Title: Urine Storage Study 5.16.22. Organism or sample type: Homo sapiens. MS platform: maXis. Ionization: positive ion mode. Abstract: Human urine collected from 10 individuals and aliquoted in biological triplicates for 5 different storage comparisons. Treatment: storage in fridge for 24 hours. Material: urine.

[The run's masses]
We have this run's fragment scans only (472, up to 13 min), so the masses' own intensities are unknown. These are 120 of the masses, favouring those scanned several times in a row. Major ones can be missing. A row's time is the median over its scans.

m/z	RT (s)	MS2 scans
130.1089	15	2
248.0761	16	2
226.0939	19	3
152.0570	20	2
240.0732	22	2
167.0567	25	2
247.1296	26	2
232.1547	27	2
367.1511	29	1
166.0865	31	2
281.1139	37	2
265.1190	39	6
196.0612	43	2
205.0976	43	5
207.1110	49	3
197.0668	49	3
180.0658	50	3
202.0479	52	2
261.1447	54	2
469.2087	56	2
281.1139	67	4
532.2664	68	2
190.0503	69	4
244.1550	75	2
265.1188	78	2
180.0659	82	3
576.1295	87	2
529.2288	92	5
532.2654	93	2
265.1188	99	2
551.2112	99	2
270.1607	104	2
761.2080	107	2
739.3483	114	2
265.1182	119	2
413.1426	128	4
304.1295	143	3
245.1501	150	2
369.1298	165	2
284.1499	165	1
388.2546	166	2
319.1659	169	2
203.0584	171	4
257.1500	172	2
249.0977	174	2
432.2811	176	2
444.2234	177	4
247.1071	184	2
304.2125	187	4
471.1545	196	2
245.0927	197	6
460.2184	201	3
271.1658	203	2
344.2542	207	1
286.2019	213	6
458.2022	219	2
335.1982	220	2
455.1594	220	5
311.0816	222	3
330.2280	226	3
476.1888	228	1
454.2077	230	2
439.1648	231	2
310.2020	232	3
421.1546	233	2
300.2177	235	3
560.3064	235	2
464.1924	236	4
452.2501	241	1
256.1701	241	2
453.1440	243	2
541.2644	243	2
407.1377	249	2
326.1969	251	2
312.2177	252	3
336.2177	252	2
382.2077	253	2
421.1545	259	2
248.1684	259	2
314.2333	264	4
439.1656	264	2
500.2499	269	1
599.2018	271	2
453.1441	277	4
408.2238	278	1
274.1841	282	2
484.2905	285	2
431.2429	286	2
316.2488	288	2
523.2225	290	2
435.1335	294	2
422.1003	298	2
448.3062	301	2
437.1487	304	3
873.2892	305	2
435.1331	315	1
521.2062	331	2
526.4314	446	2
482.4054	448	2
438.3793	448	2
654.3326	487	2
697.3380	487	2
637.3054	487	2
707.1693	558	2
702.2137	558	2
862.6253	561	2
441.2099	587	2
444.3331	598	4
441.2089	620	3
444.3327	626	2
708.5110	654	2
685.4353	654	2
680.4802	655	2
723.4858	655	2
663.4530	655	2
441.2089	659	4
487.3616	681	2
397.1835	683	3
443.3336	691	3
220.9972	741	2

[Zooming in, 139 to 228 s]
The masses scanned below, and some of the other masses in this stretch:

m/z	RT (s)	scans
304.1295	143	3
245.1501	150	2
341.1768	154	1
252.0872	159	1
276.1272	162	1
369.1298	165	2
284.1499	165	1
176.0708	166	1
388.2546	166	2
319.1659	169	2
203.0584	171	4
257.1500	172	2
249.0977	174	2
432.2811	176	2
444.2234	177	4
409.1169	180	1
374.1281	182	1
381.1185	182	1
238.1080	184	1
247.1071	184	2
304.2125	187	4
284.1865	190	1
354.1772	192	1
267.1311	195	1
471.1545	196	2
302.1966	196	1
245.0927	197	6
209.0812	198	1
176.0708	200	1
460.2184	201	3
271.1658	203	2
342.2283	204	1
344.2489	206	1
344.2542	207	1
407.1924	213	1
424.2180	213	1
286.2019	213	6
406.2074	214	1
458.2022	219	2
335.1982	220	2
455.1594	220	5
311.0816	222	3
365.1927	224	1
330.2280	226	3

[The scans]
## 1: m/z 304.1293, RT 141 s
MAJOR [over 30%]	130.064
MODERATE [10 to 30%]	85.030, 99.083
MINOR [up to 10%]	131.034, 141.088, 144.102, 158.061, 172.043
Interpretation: C15H18N3O4+; most likely C15H17N3O4 as [M+H]+. No structure assigned. This scan alone may not settle the call.
Possible structures for C15H17N3O4 [M+H]+ (probability):
indol-3-ylacetylglutamine, NC(=O)CCC(NC(=O)Cc1c[nH]c2ccccc12)C(=O)O: 0.32
NC(=O)CCC(NC(=O)Cc1cc2ccccc2[nH]1)C(=O)O: 0.03
none of these: 0.65
Peak assignments:
m/z 130.064 C9H8N+
m/z 131.034 C5H7O4+
m/z 144.102 C7H14NO2+

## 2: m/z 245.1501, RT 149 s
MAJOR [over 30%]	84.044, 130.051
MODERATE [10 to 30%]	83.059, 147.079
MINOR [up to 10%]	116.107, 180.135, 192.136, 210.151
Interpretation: [M+H]+ of C11H20N2O4, probably hexanoylglutamine, CCCCCC(=O)NC(CCC(N)=O)C(=O)O. Likely class: Carboxylic acids and derivatives.
Possible structures for C11H20N2O4 [M+H]+ (probability):
hexanoylglutamine, CCCCCC(=O)NC(CCC(N)=O)C(=O)O: 0.77
none of these: 0.23
Peak assignments:
m/z 84.044 C4H6NO+
m/z 116.107 C6H14NO+
m/z 130.051 C5H8NO3+

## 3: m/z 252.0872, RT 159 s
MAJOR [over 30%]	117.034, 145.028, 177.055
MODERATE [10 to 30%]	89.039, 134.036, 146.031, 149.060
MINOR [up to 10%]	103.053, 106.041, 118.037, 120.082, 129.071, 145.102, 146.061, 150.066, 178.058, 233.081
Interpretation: Composition C12H14NO5+; not identified further.
Peak assignments:
m/z 89.039 C7H5+
m/z 117.034 C8H5O+
m/z 134.036 C8H6O2+•
m/z 145.028 C9H5O2+
m/z 149.060 C9H9O2+
m/z 177.055 C10H9O3+ (C2H5NO2 lost)

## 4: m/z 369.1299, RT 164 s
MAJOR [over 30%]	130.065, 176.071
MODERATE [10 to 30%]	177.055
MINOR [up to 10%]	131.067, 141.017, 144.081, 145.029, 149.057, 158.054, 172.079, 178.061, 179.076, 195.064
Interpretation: C16H21N2O8+; most likely C16H17NO8 as [M+NH4]+. No structure assigned.
Possible structures for C16H17NO8 [M+NH4]+ (probability):
Indolylacetylglucuronide, O=C(Cc1c[nH]c2ccccc12)OC1OC(C(=O)O)C(O)C(O)C1O: 0.13
O=C(O)Cc1cn(C2OC(C(=O)O)C(O)C(O)C2O)c2ccccc12 (in silico): 0.04
none of these: 0.83
Peak assignments:
m/z 130.065 C9H8N+
m/z 145.029 C9H5O2+
m/z 176.071 C10H10NO2+
m/z 177.055 C10H9O3+

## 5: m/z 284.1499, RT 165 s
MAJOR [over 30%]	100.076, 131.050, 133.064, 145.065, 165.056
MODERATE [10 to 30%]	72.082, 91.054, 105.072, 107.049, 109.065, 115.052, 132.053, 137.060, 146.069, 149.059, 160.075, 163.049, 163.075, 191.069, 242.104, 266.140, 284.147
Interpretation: C14H22NO5+; most likely C14H21NO5 as [M+H]+. No structure assigned.
Possible structures for C14H21NO5 [M+H]+ (probability):
CC(C)N(O)CC(O)COc1ccc(CC(=O)O)cc1 (in silico): 0.14
none of these: 0.86
Peak assignments:
m/z 91.054 C7H7+
m/z 100.076 C5H10NO+
m/z 107.049 C7H7O+
m/z 109.065 C7H9O+
m/z 131.050 C9H7O+
m/z 133.064 C9H9O+
m/z 137.060 C8H9O2+
m/z 145.065 C10H9O+
m/z 149.059 C9H9O2+
m/z 163.075 C10H11O2+
m/z 165.056 C9H9O3+
m/z 284.147 precursor

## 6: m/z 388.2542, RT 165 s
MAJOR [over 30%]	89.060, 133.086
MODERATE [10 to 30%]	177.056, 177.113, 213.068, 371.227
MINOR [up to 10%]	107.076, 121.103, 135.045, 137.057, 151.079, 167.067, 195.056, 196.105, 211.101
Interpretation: Tentatively Octaethylene glycol, OCCOCCOCCOCCOCCOCCOCCOCCO (C16H34O9, [M+NH4]+).
Possible structures for C16H34O9 [M+NH4]+ (probability):
Octaethylene glycol, OCCOCCOCCOCCOCCOCCOCCOCCO: 0.60
none of these: 0.40
Peak assignments:
m/z 89.060 C4H9O2+
m/z 133.086 C6H13O3+
m/z 135.045 C8H7O2+
m/z 177.113 C8H17O4+
m/z 371.227 C16H35O9+ (NH3 lost)

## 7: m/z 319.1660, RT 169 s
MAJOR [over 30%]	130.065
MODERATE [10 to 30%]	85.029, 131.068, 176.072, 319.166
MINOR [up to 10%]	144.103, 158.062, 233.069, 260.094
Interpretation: Tentatively C[N+](C)(C)CC(CC(=O)[O-])OC(=O)Cc1c[nH]c2ccccc12 (C17H22N2O4, [M+H]+).
Possible structures for C17H22N2O4 [M+H]+ (probability):
C[N+](C)(C)CC(CC(=O)[O-])OC(=O)Cc1c[nH]c2ccccc12: 0.64
none of these: 0.36
Peak assignments:
m/z 85.029 C4H5O2+
m/z 130.065 C9H8N+
m/z 144.103 C7H14NO2+
m/z 319.166 precursor

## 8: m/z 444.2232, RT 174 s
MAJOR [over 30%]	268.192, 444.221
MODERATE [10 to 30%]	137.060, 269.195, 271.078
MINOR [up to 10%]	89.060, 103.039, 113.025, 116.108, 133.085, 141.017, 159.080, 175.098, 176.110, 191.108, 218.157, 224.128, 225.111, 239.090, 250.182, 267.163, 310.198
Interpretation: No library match. No formula scored well. By mass alone: 137.060 C8H9O2+, 116.108 C6H14NO+, 103.039 C4H7O3+.

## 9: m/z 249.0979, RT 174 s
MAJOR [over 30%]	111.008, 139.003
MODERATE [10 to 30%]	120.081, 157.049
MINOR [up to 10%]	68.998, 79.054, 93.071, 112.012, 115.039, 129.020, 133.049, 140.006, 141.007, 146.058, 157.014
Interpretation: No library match. No formula scored well. By mass alone: 120.081 C8H10N+.

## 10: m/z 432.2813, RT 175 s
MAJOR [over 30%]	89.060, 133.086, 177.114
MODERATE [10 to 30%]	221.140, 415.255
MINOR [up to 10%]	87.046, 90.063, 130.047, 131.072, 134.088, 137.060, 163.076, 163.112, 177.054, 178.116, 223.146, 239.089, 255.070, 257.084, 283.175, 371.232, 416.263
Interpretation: Tentatively Nonaethylene glycol, OCCOCCOCCOCCOCCOCCOCCOCCOCCO (C18H38O10, [M+NH4]+). This scan alone may not settle the call.
Possible structures for C18H38O10 [M+NH4]+ (probability):
Nonaethylene glycol, OCCOCCOCCOCCOCCOCCOCCOCCOCCO: 0.63
none of these: 0.37
Peak assignments:
m/z 89.060 C4H9O2+
m/z 133.086 C6H13O3+
m/z 137.060 C8H9O2+
m/z 283.175 C12H27O7+
m/z 415.255 C18H39O10+ (NH3 lost)

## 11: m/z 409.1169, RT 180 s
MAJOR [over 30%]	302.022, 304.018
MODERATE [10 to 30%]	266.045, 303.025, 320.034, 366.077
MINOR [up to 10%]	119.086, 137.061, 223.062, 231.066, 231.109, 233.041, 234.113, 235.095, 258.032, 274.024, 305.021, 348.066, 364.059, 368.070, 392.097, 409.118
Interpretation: Ion formula probably C19H22ClN2O6+. Some main peaks are unassigned, so the spectrum may be mixed.

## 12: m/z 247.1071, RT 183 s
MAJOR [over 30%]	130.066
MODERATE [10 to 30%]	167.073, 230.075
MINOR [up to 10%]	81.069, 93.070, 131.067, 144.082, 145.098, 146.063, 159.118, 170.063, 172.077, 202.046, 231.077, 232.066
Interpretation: Composition C13H15N2O3+; not identified further. This scan alone may not settle the call.
Peak assignments:
m/z 93.070 C7H9+
m/z 130.066 C9H8N+
m/z 167.073 C12H9N+•

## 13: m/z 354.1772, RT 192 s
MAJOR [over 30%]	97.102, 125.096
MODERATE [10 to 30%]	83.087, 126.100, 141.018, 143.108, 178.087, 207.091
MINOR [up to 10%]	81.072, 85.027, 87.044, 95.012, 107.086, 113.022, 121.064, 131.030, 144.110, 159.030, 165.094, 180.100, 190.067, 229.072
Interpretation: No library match. No formula scored well. By mass alone: 107.086 C8H11+, 97.102 C7H13+.

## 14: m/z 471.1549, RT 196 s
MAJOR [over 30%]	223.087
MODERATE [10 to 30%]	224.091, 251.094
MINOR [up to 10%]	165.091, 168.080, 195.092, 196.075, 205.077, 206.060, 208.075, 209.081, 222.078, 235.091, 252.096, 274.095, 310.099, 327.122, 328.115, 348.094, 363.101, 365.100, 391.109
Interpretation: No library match. Formula candidates: C19H27N4O8S+, score 0.12.

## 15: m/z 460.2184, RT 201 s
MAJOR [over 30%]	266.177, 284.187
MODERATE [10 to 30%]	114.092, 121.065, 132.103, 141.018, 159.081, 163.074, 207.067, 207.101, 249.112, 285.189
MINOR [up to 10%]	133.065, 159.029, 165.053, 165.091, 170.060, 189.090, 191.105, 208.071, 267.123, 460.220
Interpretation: C21H34NO10+; most likely C21H33NO10 as [M+H]+. No structure assigned. Likely class: Organooxygen compounds.
Peak assignments:
m/z 114.092 C6H12NO+
m/z 121.065 C8H9O+
m/z 132.103 C6H14NO2+
m/z 133.065 C9H9O+
m/z 141.018 C6H5O4+
m/z 159.029 C6H7O5+
m/z 159.081 C11H11O+
m/z 165.091 C10H13O2+
m/z 170.060 C11H8NO+
m/z 207.067 C14H9NO+•
m/z 207.101 C12H15O3+
m/z 249.112 C14H17O4+
m/z 267.123 C14H19O5+
m/z 284.187 C15H26NO4+
m/z 460.220 precursor

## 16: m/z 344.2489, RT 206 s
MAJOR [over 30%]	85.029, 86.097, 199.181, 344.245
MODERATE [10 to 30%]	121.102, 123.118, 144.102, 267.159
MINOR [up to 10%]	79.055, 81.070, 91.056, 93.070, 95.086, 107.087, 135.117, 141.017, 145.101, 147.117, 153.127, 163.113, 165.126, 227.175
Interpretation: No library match. No formula scored well. By mass alone: 144.102 C7H14NO2+, 135.117 C10H15+, 121.102 C9H13+, 93.070 C7H9+, 86.097 C5H12N+, 85.029 C4H5O2+, 81.070 C6H9+. Often a marker: 86.097 (leucine or isoleucine immonium); isomers are possible.

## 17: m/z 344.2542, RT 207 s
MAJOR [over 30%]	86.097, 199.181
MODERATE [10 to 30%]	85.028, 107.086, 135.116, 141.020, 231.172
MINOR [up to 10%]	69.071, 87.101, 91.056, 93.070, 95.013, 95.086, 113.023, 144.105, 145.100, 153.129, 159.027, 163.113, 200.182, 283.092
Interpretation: C17H34N3O4+; most likely C17H33N3O4 as [M+H]+. No structure assigned.
Peak assignments:
m/z 85.028 C4H5O2+
m/z 86.097 C5H12N+
m/z 93.070 C7H9+
m/z 107.086 C8H11+
m/z 113.023 C5H5O3+
m/z 135.116 C10H15+
m/z 199.181 C11H23N2O+

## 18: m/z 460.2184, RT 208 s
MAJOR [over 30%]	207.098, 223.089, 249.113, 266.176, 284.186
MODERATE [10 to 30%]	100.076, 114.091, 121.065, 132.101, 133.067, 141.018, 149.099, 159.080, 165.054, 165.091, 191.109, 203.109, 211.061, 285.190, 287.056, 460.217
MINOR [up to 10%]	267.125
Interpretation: Ion formula probably C21H34NO10+.
Peak assignments:
m/z 100.076 C5H10NO+
m/z 114.091 C6H12NO+
m/z 121.065 C8H9O+
m/z 141.018 C6H5O4+
m/z 159.080 C11H11O+
m/z 165.054 C9H9O3+
m/z 165.091 C10H13O2+
m/z 211.061 C10H11O5+
m/z 249.113 C14H17O4+
m/z 266.176 C15H24NO3+
m/z 284.186 C15H26NO4+
m/z 460.217 precursor

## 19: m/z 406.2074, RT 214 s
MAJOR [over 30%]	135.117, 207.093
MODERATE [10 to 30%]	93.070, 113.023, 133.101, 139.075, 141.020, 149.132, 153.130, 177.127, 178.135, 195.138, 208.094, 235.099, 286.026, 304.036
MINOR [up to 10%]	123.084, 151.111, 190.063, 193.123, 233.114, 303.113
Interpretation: C18H32NO9+; most likely C18H28O9 as [M+NH4]+. No structure assigned.
Peak assignments:
m/z 93.070 C7H9+
m/z 113.023 C5H5O3+
m/z 133.101 C10H13+
m/z 135.117 C10H15+
m/z 139.075 C8H11O2+
m/z 149.132 C11H17+
m/z 177.127 C12H17O+
m/z 178.135 C12H18O+•
m/z 193.123 C12H17O2+
m/z 195.138 C12H19O2+

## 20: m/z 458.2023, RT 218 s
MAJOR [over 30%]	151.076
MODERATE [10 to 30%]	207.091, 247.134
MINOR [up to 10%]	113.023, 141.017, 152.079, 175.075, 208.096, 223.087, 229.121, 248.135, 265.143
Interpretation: C21H32NO10+; most likely C21H28O10 as [M+NH4]+. No structure assigned. This scan alone may not settle the call.
Possible structures for C21H28O10 [M+NH4]+ (probability):
gamma-CEHC glucuronide, Cc1c(OC2OC(C(=O)O)C(O)C(O)C2O)cc2c(c1C)OC(C)(CCC(=O)O)CC2: 0.15
none of these: 0.85
Peak assignments:
m/z 151.076 C9H11O2+
m/z 265.143 C15H21O4+

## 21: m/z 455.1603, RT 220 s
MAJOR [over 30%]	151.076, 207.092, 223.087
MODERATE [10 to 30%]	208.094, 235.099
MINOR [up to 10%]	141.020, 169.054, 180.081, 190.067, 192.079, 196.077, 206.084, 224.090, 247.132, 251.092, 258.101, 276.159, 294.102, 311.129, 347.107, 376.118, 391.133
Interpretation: C22H24ClN6O3+; most likely C22H23ClN6O3 as [M+H]+. No structure assigned. This scan alone may not settle the call.
Peak assignments:
m/z 180.081 C13H10N+
m/z 192.079 C8H15ClNO2+
m/z 196.077 C13H10NO+
m/z 207.092 C14H11N2+
m/z 223.087 C14H11N2O+
m/z 235.099 C14H11N4+
m/z 251.092 C8H16ClN4O3+
m/z 258.101 C11H17ClN3O2+
m/z 294.102 C20H12N3+
m/z 347.107 C20H16ClN4+
m/z 376.118 C17H19ClN5O3+ (C5H5N lost)

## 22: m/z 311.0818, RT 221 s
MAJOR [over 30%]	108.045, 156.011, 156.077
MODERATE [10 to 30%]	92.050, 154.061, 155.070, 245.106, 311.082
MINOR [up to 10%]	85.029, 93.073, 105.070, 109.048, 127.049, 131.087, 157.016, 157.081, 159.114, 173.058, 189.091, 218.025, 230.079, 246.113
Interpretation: [M+H]+ of C12H14N4O4S, probably Sulfadimethoxine, COc1cc(NS(=O)(=O)c2ccc(N)cc2)nc(OC)n1.
Possible structures for C12H14N4O4S [M+H]+ (probability):
Sulfadimethoxine, COc1cc(NS(=O)(=O)c2ccc(N)cc2)nc(OC)n1: 0.79
sulphamoprine, COc1cc(OC)nc(NS(=O)(=O)c2ccc(N)cc2)n1: 0.09
Sulfadoxine, COc1ncnc(NS(=O)(=O)c2ccc(N)cc2)c1OC: 0.05
none of these: 0.07
Peak assignments:
m/z 92.050 C6H6N+
m/z 108.045 C6H6NO+
m/z 154.061 C6H8N3O2+
m/z 155.070 C8H11O3+
m/z 156.011 C6H6NO2S+
m/z 156.077 C6H10N3O2+
m/z 311.082 precursor

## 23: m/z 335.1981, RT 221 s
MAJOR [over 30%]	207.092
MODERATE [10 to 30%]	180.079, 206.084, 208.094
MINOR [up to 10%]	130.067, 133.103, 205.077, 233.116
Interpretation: [M+H]+ of C19H22N6, probably CN1CCN(Cc2ccc(-c3ccccc3-c3nn[nH]n3)cc2)CC1.
Possible structures for C19H22N6 [M+H]+ (probability):
CN1CCN(Cc2ccc(-c3ccccc3-c3nn[nH]n3)cc2)CC1: 0.73
CCCCC(N)=NCc1ccc(-c2ccccc2-c2nn[nH]n2)cc1: 0.03
none of these: 0.24
Peak assignments:
m/z 205.077 C14H9N2+
m/z 206.084 C14H10N2+•
m/z 207.092 C14H11N2+

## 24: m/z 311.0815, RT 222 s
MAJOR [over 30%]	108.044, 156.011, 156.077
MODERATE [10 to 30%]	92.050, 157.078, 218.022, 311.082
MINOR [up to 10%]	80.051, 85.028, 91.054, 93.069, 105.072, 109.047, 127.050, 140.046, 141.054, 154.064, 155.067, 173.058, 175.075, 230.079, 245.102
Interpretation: [M+H]+ of C12H14N4O4S, probably Sulfadimethoxine, COc1cc(NS(=O)(=O)c2ccc(N)cc2)nc(OC)n1.
Possible structures for C12H14N4O4S [M+H]+ (probability):
Sulfadimethoxine, COc1cc(NS(=O)(=O)c2ccc(N)cc2)nc(OC)n1: 0.78
sulphamoprine, COc1cc(OC)nc(NS(=O)(=O)c2ccc(N)cc2)n1: 0.09
Sulfadoxine, COc1ncnc(NS(=O)(=O)c2ccc(N)cc2)c1OC: 0.05
none of these: 0.08
Peak assignments:
m/z 92.050 C6H6N+
m/z 93.069 C7H9+
m/z 108.044 C6H6NO+
m/z 127.050 C5H7N2O2+
m/z 141.054 C7H9O3+
m/z 156.011 C6H6NO2S+
m/z 156.077 C6H10N3O2+
m/z 218.022 C6H8N3O4S+ (C6H7N lost)
m/z 311.082 precursor

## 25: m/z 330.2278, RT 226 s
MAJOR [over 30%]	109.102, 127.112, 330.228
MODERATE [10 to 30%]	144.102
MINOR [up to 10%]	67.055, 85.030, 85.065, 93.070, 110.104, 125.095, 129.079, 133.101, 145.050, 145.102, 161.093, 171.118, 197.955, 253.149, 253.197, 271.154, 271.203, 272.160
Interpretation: C17H32NO5+; most likely C17H31NO5 as [M+H]+. No structure assigned.
Peak assignments:
m/z 67.055 C5H7+
m/z 109.102 C8H13+
m/z 127.112 C8H15O+
m/z 144.102 C7H14NO2+
m/z 271.154 C14H23O5+ (C3H9N lost)
m/z 330.228 precursor

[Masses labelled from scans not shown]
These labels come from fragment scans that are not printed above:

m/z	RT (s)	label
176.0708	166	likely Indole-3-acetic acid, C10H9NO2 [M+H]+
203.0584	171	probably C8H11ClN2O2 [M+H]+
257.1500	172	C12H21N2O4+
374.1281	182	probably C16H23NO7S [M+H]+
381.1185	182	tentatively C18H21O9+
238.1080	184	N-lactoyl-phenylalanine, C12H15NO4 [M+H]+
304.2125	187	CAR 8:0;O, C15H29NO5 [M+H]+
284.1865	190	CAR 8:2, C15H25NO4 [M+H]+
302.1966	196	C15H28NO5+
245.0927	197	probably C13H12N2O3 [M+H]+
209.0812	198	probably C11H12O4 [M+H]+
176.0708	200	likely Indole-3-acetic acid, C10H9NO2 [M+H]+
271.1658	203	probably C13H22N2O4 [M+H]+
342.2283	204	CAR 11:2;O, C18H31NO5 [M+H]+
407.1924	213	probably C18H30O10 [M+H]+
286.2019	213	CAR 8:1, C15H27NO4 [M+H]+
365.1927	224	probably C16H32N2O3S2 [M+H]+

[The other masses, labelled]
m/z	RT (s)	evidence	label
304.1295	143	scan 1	probably C15H17N3O4 [M+H]+
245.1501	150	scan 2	likely hexanoylglutamine, C11H20N2O4 [M+H]+
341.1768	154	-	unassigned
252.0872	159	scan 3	C12H14NO5+
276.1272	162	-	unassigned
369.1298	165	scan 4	probably C16H17NO8 [M+NH4]+
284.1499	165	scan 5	probably C14H21NO5 [M+H]+
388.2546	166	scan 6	tentatively Octaethylene glycol, C16H34O9 [M+NH4]+, usually a lab contaminant
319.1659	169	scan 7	tentatively C[N+](C)(C)CC(CC(=O)[O-])OC(=O)Cc1c[nH]c2ccccc12, C17H22N2O4 [M+H]+
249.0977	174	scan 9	unassigned
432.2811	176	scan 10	tentatively Nonaethylene glycol, C18H38O10 [M+NH4]+, usually a lab contaminant
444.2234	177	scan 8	unassigned
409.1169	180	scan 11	tentatively C19H22ClN2O6+ (the spectrum may be mixed)
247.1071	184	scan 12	probably C13H15N2O3+
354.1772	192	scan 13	unassigned
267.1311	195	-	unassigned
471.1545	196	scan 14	unassigned
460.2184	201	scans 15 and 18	probably C21H33NO10 [M+H]+
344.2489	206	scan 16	unassigned
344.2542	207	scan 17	probably C17H33N3O4 [M+H]+
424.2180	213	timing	probably [M+NH4]+ of the molecule that gives 407.1924 (C18H30O10)
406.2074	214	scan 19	probably C18H28O9 [M+NH4]+
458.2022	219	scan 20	probably C21H28O10 [M+NH4]+
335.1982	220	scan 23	likely CN1CCN(Cc2ccc(-c3ccccc3-c3nn[nH]n3)cc2)CC1, C19H22N6 [M+H]+
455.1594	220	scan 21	probably C22H23ClN6O3 [M+H]+
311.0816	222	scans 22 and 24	likely Sulfadimethoxine, C12H14N4O4S [M+H]+, often an added standard
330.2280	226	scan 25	probably C17H31NO5 [M+H]+

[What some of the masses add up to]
- At 213 s, 2 masses probably come from one molecule, C18H30O10: 407.1924 [M+H]+ and 424.2180 [M+NH4]+.